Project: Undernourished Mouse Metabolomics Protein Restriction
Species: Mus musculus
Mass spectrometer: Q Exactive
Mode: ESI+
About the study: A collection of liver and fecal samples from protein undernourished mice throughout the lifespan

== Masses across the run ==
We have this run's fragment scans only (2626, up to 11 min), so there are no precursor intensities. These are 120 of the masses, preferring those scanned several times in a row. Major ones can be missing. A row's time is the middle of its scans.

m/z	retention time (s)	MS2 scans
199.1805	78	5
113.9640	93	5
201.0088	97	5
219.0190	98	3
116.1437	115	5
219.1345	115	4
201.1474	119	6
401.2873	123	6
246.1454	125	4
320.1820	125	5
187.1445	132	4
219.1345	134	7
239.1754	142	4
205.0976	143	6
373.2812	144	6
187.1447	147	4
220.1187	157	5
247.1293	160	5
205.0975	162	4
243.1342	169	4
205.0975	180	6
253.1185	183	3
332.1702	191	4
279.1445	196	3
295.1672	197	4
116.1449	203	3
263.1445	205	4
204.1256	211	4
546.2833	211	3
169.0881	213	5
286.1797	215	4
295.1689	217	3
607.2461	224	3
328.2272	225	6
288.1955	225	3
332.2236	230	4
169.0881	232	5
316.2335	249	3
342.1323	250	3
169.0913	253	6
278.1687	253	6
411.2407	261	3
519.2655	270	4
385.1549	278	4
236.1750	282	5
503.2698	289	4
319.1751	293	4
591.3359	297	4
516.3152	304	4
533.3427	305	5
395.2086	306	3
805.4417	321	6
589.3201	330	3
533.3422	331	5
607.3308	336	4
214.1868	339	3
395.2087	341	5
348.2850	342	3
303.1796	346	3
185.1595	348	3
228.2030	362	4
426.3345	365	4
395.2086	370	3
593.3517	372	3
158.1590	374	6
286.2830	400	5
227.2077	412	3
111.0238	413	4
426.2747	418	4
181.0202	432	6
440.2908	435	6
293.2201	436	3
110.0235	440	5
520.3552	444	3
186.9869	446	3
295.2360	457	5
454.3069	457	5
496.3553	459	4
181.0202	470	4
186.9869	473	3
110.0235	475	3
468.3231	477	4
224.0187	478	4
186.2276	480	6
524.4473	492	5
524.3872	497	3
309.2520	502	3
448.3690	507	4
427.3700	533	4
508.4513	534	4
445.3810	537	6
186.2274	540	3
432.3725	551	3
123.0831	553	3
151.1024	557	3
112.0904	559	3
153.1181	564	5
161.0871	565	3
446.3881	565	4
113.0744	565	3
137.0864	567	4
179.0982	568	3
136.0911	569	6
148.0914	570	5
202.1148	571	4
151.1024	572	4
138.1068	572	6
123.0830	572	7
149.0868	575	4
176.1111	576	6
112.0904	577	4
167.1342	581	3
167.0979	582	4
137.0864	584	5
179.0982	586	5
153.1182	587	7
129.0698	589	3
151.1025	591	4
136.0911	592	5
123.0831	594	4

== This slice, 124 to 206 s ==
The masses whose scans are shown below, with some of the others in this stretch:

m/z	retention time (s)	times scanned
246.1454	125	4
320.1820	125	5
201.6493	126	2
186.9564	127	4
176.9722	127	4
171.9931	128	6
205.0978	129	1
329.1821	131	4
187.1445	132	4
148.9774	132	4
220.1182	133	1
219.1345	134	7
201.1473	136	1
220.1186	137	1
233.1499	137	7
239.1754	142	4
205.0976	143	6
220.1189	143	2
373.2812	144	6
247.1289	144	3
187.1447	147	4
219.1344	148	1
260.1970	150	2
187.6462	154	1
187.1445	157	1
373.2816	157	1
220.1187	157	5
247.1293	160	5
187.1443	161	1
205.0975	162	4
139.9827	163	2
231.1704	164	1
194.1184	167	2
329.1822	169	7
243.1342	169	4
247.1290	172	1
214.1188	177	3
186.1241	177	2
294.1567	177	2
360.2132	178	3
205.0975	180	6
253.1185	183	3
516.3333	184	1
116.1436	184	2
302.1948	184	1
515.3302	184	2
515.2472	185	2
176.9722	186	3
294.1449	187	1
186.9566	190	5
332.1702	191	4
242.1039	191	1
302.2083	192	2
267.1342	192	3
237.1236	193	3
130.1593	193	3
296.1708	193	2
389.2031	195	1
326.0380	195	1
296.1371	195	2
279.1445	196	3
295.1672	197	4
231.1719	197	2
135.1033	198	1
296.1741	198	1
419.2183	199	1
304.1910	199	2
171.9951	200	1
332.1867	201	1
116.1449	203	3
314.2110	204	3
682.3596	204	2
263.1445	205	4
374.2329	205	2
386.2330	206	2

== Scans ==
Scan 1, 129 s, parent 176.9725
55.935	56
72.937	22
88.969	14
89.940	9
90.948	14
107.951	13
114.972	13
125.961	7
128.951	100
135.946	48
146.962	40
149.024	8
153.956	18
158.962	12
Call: Reads as inorganic or metal-containing ion.

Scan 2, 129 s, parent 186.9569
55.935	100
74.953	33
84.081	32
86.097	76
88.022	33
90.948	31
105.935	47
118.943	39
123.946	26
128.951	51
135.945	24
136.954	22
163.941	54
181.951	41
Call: Reads as inorganic or metal-containing ion.

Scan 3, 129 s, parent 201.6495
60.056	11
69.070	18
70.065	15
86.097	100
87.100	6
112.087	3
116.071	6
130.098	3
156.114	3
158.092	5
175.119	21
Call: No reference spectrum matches. Formula: undetermined.

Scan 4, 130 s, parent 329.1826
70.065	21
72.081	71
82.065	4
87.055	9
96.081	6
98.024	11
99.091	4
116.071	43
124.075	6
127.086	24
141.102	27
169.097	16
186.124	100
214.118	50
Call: Tentatively Asn-Val-Pro, CC(C)C(NC(=O)C(N)CC(N)=O)C(=O)N1CCCC1C(=O)O or a related isomer (C14H24N4O5, [M+H]+). Likely class: Carboxylic acids and derivatives.
Peak assignments: m/z 70.065 C4H8N+ | m/z 72.081 C4H10N+ | m/z 82.065 C5H8N+ | m/z 87.055 C3H7N2O+ | m/z 96.081 C6H10N+ | m/z 98.024 C4H4NO2+ | m/z 99.091 C5H11N2+ | m/z 116.071 C5H10NO2+ | m/z 124.075 C7H10NO+ | m/z 127.086 C6H11N2O+ | m/z 141.102 C7H13N2O+ | m/z 169.097 C8H13N2O2+ | m/z 186.124 C8H16N3O2+ | m/z 214.118 C9H16N3O3+

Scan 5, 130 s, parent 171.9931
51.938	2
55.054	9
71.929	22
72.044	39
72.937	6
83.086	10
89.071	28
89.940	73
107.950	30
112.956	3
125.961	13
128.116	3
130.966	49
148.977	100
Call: Reads as inorganic or metal-containing ion.

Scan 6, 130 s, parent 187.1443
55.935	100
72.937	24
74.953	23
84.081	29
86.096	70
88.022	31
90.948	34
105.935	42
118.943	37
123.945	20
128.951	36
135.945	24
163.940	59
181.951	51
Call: Composition C9H19N2O2+; not identified further. This scan alone may not settle the call. Much of the strong signal is not assigned to this ion.

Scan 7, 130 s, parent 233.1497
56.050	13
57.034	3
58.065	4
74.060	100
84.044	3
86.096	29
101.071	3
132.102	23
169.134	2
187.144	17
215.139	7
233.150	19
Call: Ion C10H21N2O4+, likely [M+H]+ of C10H20N2O4; structure open. Likely class: Carboxylic acids and derivatives.
Peak assignments: m/z 56.050 C3H6N+ | m/z 74.060 C3H8NO+ | m/z 86.096 C5H12N+ | m/z 132.102 C6H14NO2+ | m/z 187.144 C9H19N2O2+ | m/z 215.139 C10H19N2O3+ | m/z 233.150 C10H21N2O4+ (precursor)

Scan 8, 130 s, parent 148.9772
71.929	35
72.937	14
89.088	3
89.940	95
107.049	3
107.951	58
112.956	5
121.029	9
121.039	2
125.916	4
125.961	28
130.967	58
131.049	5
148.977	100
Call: Reads as inorganic or metal-containing ion.

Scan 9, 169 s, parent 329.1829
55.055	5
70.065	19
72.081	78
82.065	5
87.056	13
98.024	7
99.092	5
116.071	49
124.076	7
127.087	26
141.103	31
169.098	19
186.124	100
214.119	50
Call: Tentatively Asn-Val-Pro, CC(C)C(NC(=O)C(N)CC(N)=O)C(=O)N1CCCC1C(=O)O or a related isomer (C14H24N4O5, [M+H]+). Likely class: Carboxylic acids and derivatives.
Peak assignments: m/z 55.055 C4H7+ | m/z 70.065 C4H8N+ | m/z 72.081 C4H10N+ | m/z 82.065 C5H8N+ | m/z 87.056 C3H7N2O+ | m/z 98.024 C4H4NO2+ | m/z 99.092 C5H11N2+ | m/z 116.071 C5H10NO2+ | m/z 124.076 C7H10NO+ | m/z 127.087 C6H11N2O+ | m/z 141.103 C7H13N2O+ | m/z 169.098 C8H13N2O2+ | m/z 186.124 C8H16N3O2+ | m/z 214.119 C9H16N3O3+

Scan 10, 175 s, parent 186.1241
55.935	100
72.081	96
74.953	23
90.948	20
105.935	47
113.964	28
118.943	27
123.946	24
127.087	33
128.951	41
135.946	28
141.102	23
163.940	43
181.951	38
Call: Tentative composition C8H16N3O2+. This scan alone may not settle the call. Much of the strong signal is not assigned to this ion.

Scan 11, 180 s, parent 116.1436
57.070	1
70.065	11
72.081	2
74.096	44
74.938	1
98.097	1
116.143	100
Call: Ion C7H18N+, likely [M+H]+ of C7H17N; structure open. Likely class: Organonitrogen compounds.
Peak assignments: m/z 72.081 C4H10N+ | m/z 74.096 C4H12N+ | m/z 116.143 C7H18N+ (precursor)

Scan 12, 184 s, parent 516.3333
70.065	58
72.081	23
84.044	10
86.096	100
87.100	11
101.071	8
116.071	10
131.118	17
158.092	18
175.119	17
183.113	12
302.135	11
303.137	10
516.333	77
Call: Tentative composition C22H43N8O6+. What was isolated is the M+1 isotope of that ion.

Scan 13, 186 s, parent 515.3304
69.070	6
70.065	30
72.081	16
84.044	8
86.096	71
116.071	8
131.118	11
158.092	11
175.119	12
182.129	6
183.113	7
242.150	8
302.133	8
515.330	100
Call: Ion C22H43N8O6+, likely [M+H]+ of C22H42N8O6; structure open.
Peak assignments: m/z 69.070 C5H9+ | m/z 70.065 C4H8N+ | m/z 72.081 C4H10N+ | m/z 84.044 C4H6NO+ | m/z 86.096 C5H12N+ | m/z 116.071 C5H10NO2+ | m/z 131.118 C6H15N2O+ | m/z 158.092 C6H12N3O2+ | m/z 175.119 C6H15N4O2+ | m/z 182.129 C9H16N3O+ | m/z 183.113 C9H15N2O2+ | m/z 242.150 C11H20N3O3+ | m/z 302.133 C10H18N6O5+• | m/z 515.330 C22H43N8O6+ (precursor)

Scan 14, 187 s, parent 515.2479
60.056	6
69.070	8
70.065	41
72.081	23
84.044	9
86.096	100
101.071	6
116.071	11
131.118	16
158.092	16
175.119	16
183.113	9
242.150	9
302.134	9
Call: Ion C21H35N6O9+, likely [M+H]+ of C21H34N6O9; structure open. This scan alone may not settle the call.
Peak assignments: m/z 69.070 C5H9+ | m/z 70.065 C4H8N+ | m/z 72.081 C4H10N+ | m/z 84.044 C4H6NO+ | m/z 86.096 C5H12N+ | m/z 101.071 C4H9N2O+ | m/z 116.071 C5H10NO2+ | m/z 131.118 C6H15N2O+ | m/z 158.092 C6H12N3O2+ | m/z 175.119 C6H15N4O2+ | m/z 183.113 C9H15N2O2+ | m/z 242.150 C11H20N3O3+ | m/z 302.134 C12H20N3O6+
Possible structures for C21H34N6O9 [M+H]+ (probability): CC(C)C(NC(=O)C(N)CC(N)=O)C(=O)N1CCCC1C(=O)NCC(=O)NC(CCC(=O)O)C(=O)O (in silico), p=15% | something else, p=85%

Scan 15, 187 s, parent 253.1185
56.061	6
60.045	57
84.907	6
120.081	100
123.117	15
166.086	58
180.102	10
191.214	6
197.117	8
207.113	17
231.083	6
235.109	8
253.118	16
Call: [M+H]+ of C12H16N2O4: Ser-phe, NC(CO)C(=O)NC(Cc1ccccc1)C(=O)O, or an isomer much like it. Likely class: Carboxylic acids and derivatives.
Peak assignments: m/z 60.045 C2H6NO+ | m/z 120.081 C8H10N+ | m/z 123.117 C9H15+ | m/z 166.086 C9H12NO2+ | m/z 180.102 C10H14NO2+ | m/z 197.117 C11H17O3+ | m/z 207.113 C11H15N2O2+ | m/z 235.109 C12H15N2O3+ | m/z 253.118 C12H17N2O4+ (precursor)

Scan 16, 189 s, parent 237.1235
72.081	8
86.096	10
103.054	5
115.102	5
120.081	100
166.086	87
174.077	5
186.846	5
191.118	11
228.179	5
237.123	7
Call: Ion C12H17N2O3+, likely [M+H]+ of C12H16N2O3; structure open. Likely class: Carboxylic acids and derivatives.
Peak assignments: m/z 72.081 C4H10N+ | m/z 86.096 C5H12N+ | m/z 103.054 C8H7+ | m/z 120.081 C8H10N+ | m/z 166.086 C9H12NO2+ | m/z 191.118 C11H15N2O+ | m/z 237.123 C12H17N2O3+ (precursor)
Possible structures for C12H16N2O3 [M+H]+ (probability): Ala-phe, CC(N)C(=O)NC(Cc1ccccc1)C(=O)O, p=30% | something else, p=70%

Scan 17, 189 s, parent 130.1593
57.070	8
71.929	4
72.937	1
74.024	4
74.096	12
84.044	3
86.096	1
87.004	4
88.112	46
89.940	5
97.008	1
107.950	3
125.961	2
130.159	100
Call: Tentative composition C8H20N+. Likely class: Organonitrogen compounds.
Peak assignments: m/z 57.070 C4H9+ | m/z 74.096 C4H12N+ | m/z 88.112 C5H14N+ | m/z 130.159 C8H20N+ (precursor)

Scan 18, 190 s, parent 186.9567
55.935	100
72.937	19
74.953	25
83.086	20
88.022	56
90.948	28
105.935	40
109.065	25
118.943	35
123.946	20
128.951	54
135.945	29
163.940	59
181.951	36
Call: Reads as inorganic or metal-containing ion.

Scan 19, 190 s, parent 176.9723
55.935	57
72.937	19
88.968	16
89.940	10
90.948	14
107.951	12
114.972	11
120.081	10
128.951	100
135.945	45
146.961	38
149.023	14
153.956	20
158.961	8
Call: Reads as inorganic or metal-containing ion.

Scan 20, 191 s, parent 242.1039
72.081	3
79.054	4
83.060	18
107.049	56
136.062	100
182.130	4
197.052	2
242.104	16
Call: Ion C12H12N5O+, likely [M+H]+ of C12H11N5O; structure open. Likely class: Imidazopyrimidines.
Peak assignments: m/z 79.054 C6H7+ | m/z 83.060 C4H7N2+ | m/z 107.049 C7H7O+ | m/z 136.062 C5H6N5+ | m/z 242.104 C12H12N5O+ (precursor)

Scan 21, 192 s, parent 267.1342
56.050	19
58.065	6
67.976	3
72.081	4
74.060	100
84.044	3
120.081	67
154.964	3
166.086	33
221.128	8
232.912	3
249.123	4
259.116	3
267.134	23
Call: H-Thr-Phe-OH, C13H18N2O4, [M+H]+, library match (level 2). SMILES CC(O)C(N)C(=O)NC(Cc1ccccc1)C(=O)O. Class: Carboxylic acids and derivatives.
Peak assignments: m/z 56.050 C3H6N+ | m/z 58.065 C3H8N+ | m/z 72.081 C4H10N+ | m/z 74.060 C3H8NO+ | m/z 84.044 C4H6NO+ | m/z 120.081 C8H10N+ phenylalanine immonium | m/z 166.086 C9H12NO2+ (piece *NC(Cc1ccccc1)C(=O)O) | m/z 221.128 C12H17N2O2+ | m/z 249.123 C13H17N2O3+ | m/z 267.134 C13H19N2O4+ (precursor)

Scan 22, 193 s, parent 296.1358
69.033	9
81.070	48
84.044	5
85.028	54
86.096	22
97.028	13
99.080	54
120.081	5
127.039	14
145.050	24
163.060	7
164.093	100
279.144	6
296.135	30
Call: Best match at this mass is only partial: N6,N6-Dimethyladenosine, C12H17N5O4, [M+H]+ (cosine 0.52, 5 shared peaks). Candidate ion formulas, none certain: C12H18N5O4+, score 0.88. The first would be C12H17N5O4 as [M+H]+. If C12H18N5O4+: fragments: 164.093 C7H10N5+, 145.050 C6H9O4+, 127.039 C6H7O3+, 120.081 C8H10N+, 99.080 C6H11O+, 97.028 C5H5O2+, 86.096 C5H12N+, 85.028 C4H5O2+, 84.044 C4H6NO+, 81.070 C6H9+, 69.033 C4H5O+. Losses from the precursor: C5H8O4 to 164.093.

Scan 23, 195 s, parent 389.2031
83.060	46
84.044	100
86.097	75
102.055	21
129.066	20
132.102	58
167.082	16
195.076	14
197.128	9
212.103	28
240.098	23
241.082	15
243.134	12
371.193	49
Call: Ion C16H29N4O7+, likely [M+H]+ of C16H28N4O7; structure open. Likely class: Carboxylic acids and derivatives.
Peak assignments: m/z 83.060 C4H7N2+ | m/z 84.044 C4H6NO+ | m/z 86.097 C5H12N+ | m/z 102.055 C4H8NO2+ | m/z 129.066 C5H9N2O2+ | m/z 132.102 C6H14NO2+ | m/z 167.082 C8H11N2O2+ | m/z 195.076 C9H11N2O3+ | m/z 197.128 C10H17N2O2+ | m/z 212.103 C9H14N3O3+ | m/z 240.098 C10H14N3O4+ | m/z 241.082 C10H13N2O5+ | m/z 243.134 C11H19N2O4+ | m/z 371.193 C16H27N4O6+
Possible structures for C16H28N4O7 [M+H]+ (probability): Gln-Glu-Leu, CC(C)CC(NC(=O)C(CCC(=O)O)NC(=O)C(N)CCC(N)=O)C(=O)O, p=34% | Gln-Glu-Ile, CCC(C)C(NC(=O)C(CCC(=O)O)NC(=O)C(N)CCC(N)=O)C(=O)O, p=9% | Glu-Gln-Leu, CC(C)CC(NC(=O)C(CCC(N)=O)NC(=O)C(N)CCC(=O)O)C(=O)O, p=8% | something else, p=49%

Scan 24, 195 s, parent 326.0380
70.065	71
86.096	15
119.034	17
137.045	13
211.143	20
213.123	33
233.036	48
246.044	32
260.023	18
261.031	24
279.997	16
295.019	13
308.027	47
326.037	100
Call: [M+H]+ of C11H11N5O3S2; best candidate, uncertain: Urothion, CSc1c(C(O)CO)sc2nc3nc(N)[nH]c(=O)c3nc12.
Peak assignments: m/z 70.065 C4H8N+ | m/z 137.045 C5H5N4O+ | m/z 233.036 C9H7N5OS+• | m/z 246.044 C10H8N5OS+ | m/z 260.023 C10H6N5O2S+ | m/z 261.031 C10H7N5O2S+• | m/z 295.019 C10H9N5O2S2+• | m/z 308.027 C11H10N5O2S2+ | m/z 326.037 C11H12N5O3S2+ (precursor)
Possible structures for C11H11N5O3S2 [M+H]+ (probability): Urothion, CSc1c(C(O)CO)sc2nc3nc(N)[nH]c(=O)c3nc12, p=68% | something else, p=32%

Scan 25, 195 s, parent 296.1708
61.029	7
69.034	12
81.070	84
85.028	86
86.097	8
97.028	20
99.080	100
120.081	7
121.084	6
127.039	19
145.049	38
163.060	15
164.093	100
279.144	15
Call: Ion C12H26NO7+, likely [M+NH4]+ of C12H22O7; structure open. Likely class: Organooxygen compounds.
Peak assignments: m/z 61.029 C2H5O2+ | m/z 69.034 C4H5O+ | m/z 81.070 C6H9+ | m/z 85.028 C4H5O2+ | m/z 97.028 C5H5O2+ | m/z 99.080 C6H11O+ | m/z 127.039 C6H7O3+ | m/z 145.049 C6H9O4+ | m/z 163.060 C6H11O5+ | m/z 279.144 C12H23O7+
Possible structures for C12H22O7 [M+NH4]+ (probability): OCC1OC(OC2CCCCC2O)C(O)C(O)C1O (in silico), p=14% | OCC1OC(OC2CCC(O)CC2)C(O)C(O)C1O, p=10% | something else, p=76%

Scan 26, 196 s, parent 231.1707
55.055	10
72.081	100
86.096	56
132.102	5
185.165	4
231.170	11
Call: Level 2: ValylIsoleucine | C11H22N2O3 | [M+H]+ | CCC(C)C(NC(=O)C(N)C(C)C)C(=O)O No standard was run, so an isomer is possible. (Organic acids and derivatives > Carboxylic acids and derivatives).
Peak assignments: m/z 55.055 C4H7+ | m/z 72.081 C4H10N+ | m/z 86.096 C5H12N+ | m/z 132.102 C6H14NO2+ | m/z 185.165 C10H21N2O+ | m/z 231.170 C11H23N2O3+ (precursor)

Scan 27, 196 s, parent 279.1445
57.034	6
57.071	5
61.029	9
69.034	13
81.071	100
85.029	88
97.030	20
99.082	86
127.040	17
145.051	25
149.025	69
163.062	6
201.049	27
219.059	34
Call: Elutes with scan 25, and the two masses fit one molecule, C12H22O7, as [M+NH4]+ there and [M+H]+ here. So this ion is probably C12H23O7+.

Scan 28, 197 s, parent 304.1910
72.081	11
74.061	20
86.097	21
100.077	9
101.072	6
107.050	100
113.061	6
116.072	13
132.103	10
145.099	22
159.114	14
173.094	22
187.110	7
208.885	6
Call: Tentative composition C18H26NO3+. This scan alone may not settle the call.

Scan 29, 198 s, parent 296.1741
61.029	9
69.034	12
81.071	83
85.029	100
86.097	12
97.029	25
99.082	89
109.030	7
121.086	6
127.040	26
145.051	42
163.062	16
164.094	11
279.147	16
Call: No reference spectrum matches. Formula: undetermined. Losses from the precursor: NH3 to 279.147. Fragments with one fitting formula: 121.086 C5H13O3+.

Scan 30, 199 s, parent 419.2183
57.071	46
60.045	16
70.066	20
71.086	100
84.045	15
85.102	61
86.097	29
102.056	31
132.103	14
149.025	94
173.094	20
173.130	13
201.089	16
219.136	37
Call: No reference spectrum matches. Formula: undetermined. Fragments with one fitting formula: 70.066 C4H8N+. Often a marker: 70.066 (proline immonium); isomers are possible.

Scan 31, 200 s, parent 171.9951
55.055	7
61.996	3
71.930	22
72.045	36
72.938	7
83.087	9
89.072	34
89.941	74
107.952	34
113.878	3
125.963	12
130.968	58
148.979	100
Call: Reads as inorganic or metal-containing ion.

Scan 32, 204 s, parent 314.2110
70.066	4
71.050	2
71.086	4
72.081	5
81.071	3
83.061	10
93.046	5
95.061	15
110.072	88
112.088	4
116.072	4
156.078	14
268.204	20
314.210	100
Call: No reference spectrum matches. Candidate ion formulas, none certain: C20H28NO2+, score 0.62. The first would be C20H27NO2 as [M+H]+. If C20H28NO2+: fragments: 72.081 C4H10N+, 71.086 C5H11+, 70.066 C4H8N+. Losses from the precursor: CH2O2 to 268.204.

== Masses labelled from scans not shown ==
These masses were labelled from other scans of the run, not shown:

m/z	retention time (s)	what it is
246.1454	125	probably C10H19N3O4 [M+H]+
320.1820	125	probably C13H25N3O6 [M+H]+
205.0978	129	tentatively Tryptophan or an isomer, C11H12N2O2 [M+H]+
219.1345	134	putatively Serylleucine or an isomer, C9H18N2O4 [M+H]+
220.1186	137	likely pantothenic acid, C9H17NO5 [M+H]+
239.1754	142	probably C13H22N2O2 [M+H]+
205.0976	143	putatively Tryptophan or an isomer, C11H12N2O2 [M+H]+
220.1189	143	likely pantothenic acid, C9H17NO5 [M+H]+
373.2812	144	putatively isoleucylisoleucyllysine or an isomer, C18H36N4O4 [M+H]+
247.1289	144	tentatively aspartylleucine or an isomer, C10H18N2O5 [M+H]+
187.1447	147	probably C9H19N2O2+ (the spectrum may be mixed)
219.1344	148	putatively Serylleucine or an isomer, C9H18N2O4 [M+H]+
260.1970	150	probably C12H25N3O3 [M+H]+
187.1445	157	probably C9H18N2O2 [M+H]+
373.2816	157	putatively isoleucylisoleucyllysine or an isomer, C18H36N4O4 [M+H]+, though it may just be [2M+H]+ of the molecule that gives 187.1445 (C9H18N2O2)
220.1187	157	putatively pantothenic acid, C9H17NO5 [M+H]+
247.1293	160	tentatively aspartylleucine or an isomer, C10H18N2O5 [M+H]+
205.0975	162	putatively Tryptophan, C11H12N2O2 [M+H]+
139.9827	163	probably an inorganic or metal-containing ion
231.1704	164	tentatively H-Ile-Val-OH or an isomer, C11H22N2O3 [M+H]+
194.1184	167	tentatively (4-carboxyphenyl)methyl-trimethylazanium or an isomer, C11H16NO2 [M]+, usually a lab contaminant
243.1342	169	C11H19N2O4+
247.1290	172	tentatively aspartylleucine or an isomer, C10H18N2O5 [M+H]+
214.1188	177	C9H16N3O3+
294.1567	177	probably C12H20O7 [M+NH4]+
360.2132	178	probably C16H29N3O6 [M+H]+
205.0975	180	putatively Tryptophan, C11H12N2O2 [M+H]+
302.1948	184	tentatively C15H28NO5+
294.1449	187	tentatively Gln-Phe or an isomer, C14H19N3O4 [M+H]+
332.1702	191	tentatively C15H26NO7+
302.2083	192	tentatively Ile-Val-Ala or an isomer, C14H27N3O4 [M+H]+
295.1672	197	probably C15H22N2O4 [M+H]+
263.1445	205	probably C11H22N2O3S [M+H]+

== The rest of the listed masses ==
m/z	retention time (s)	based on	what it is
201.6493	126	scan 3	unknown
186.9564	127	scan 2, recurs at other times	probably an inorganic or metal-containing ion (perhaps background, or a peak's tail)
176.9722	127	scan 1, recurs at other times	probably an inorganic or metal-containing ion (perhaps background, or a peak's tail)
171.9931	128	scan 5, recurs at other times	probably an inorganic or metal-containing ion (perhaps background, or a peak's tail)
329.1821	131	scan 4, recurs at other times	tentatively Asn-Val-Pro or an isomer, C14H24N4O5 [M+H]+ (perhaps background, or a peak's tail)
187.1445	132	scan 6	probably C9H19N2O2+ (the spectrum may be mixed)
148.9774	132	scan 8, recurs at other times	probably an inorganic or metal-containing ion (perhaps background, or a peak's tail)
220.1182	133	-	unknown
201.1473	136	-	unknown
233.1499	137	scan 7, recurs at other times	probably C10H20N2O4 [M+H]+ (perhaps background, or a peak's tail)
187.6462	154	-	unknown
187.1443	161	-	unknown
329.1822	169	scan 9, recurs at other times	tentatively Asn-Val-Pro or an isomer, C14H24N4O5 [M+H]+ (perhaps background, or a peak's tail)
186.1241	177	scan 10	tentatively C8H16N3O2+ (the spectrum may be mixed)
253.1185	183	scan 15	Ser-phe or an isomer, C12H16N2O4 [M+H]+
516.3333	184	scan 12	perhaps an isotope peak of C22H43N8O6+
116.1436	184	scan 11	probably C7H17N [M+H]+
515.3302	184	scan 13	probably C22H42N8O6 [M+H]+
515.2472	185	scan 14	probably C21H34N6O9 [M+H]+
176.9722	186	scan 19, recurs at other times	probably an inorganic or metal-containing ion (perhaps background, or a peak's tail)
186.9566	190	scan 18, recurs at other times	probably an inorganic or metal-containing ion (perhaps background, or a peak's tail)
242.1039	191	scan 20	probably C12H11N5O [M+H]+
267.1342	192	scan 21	putatively H-Thr-Phe-OH, C13H18N2O4 [M+H]+
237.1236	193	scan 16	probably C12H16N2O3 [M+H]+
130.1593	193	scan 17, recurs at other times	tentatively C8H20N+ (perhaps background, or a peak's tail)
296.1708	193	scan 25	probably C12H22O7 [M+NH4]+
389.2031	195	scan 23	probably C16H28N4O7 [M+H]+
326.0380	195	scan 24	tentatively Urothion, C11H11N5O3S2 [M+H]+
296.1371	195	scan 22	unknown
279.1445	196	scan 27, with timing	probably [M+H]+ of the molecule that gives 296.1708 (C12H22O7)
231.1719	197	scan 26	putatively ValylIsoleucine or an isomer, C11H22N2O3 [M+H]+
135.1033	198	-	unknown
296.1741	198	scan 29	unknown
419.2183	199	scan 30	unknown
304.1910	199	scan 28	tentatively C18H26NO3+
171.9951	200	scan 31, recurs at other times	probably an inorganic or metal-containing ion (perhaps background, or a peak's tail)
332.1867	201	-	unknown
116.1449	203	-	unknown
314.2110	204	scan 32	unknown
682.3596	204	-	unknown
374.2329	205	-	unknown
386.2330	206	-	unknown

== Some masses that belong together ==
- At 193 s, 2 masses probably come from one molecule, C12H22O7: 296.1708 [M+NH4]+ and 279.1445 [M+H]+.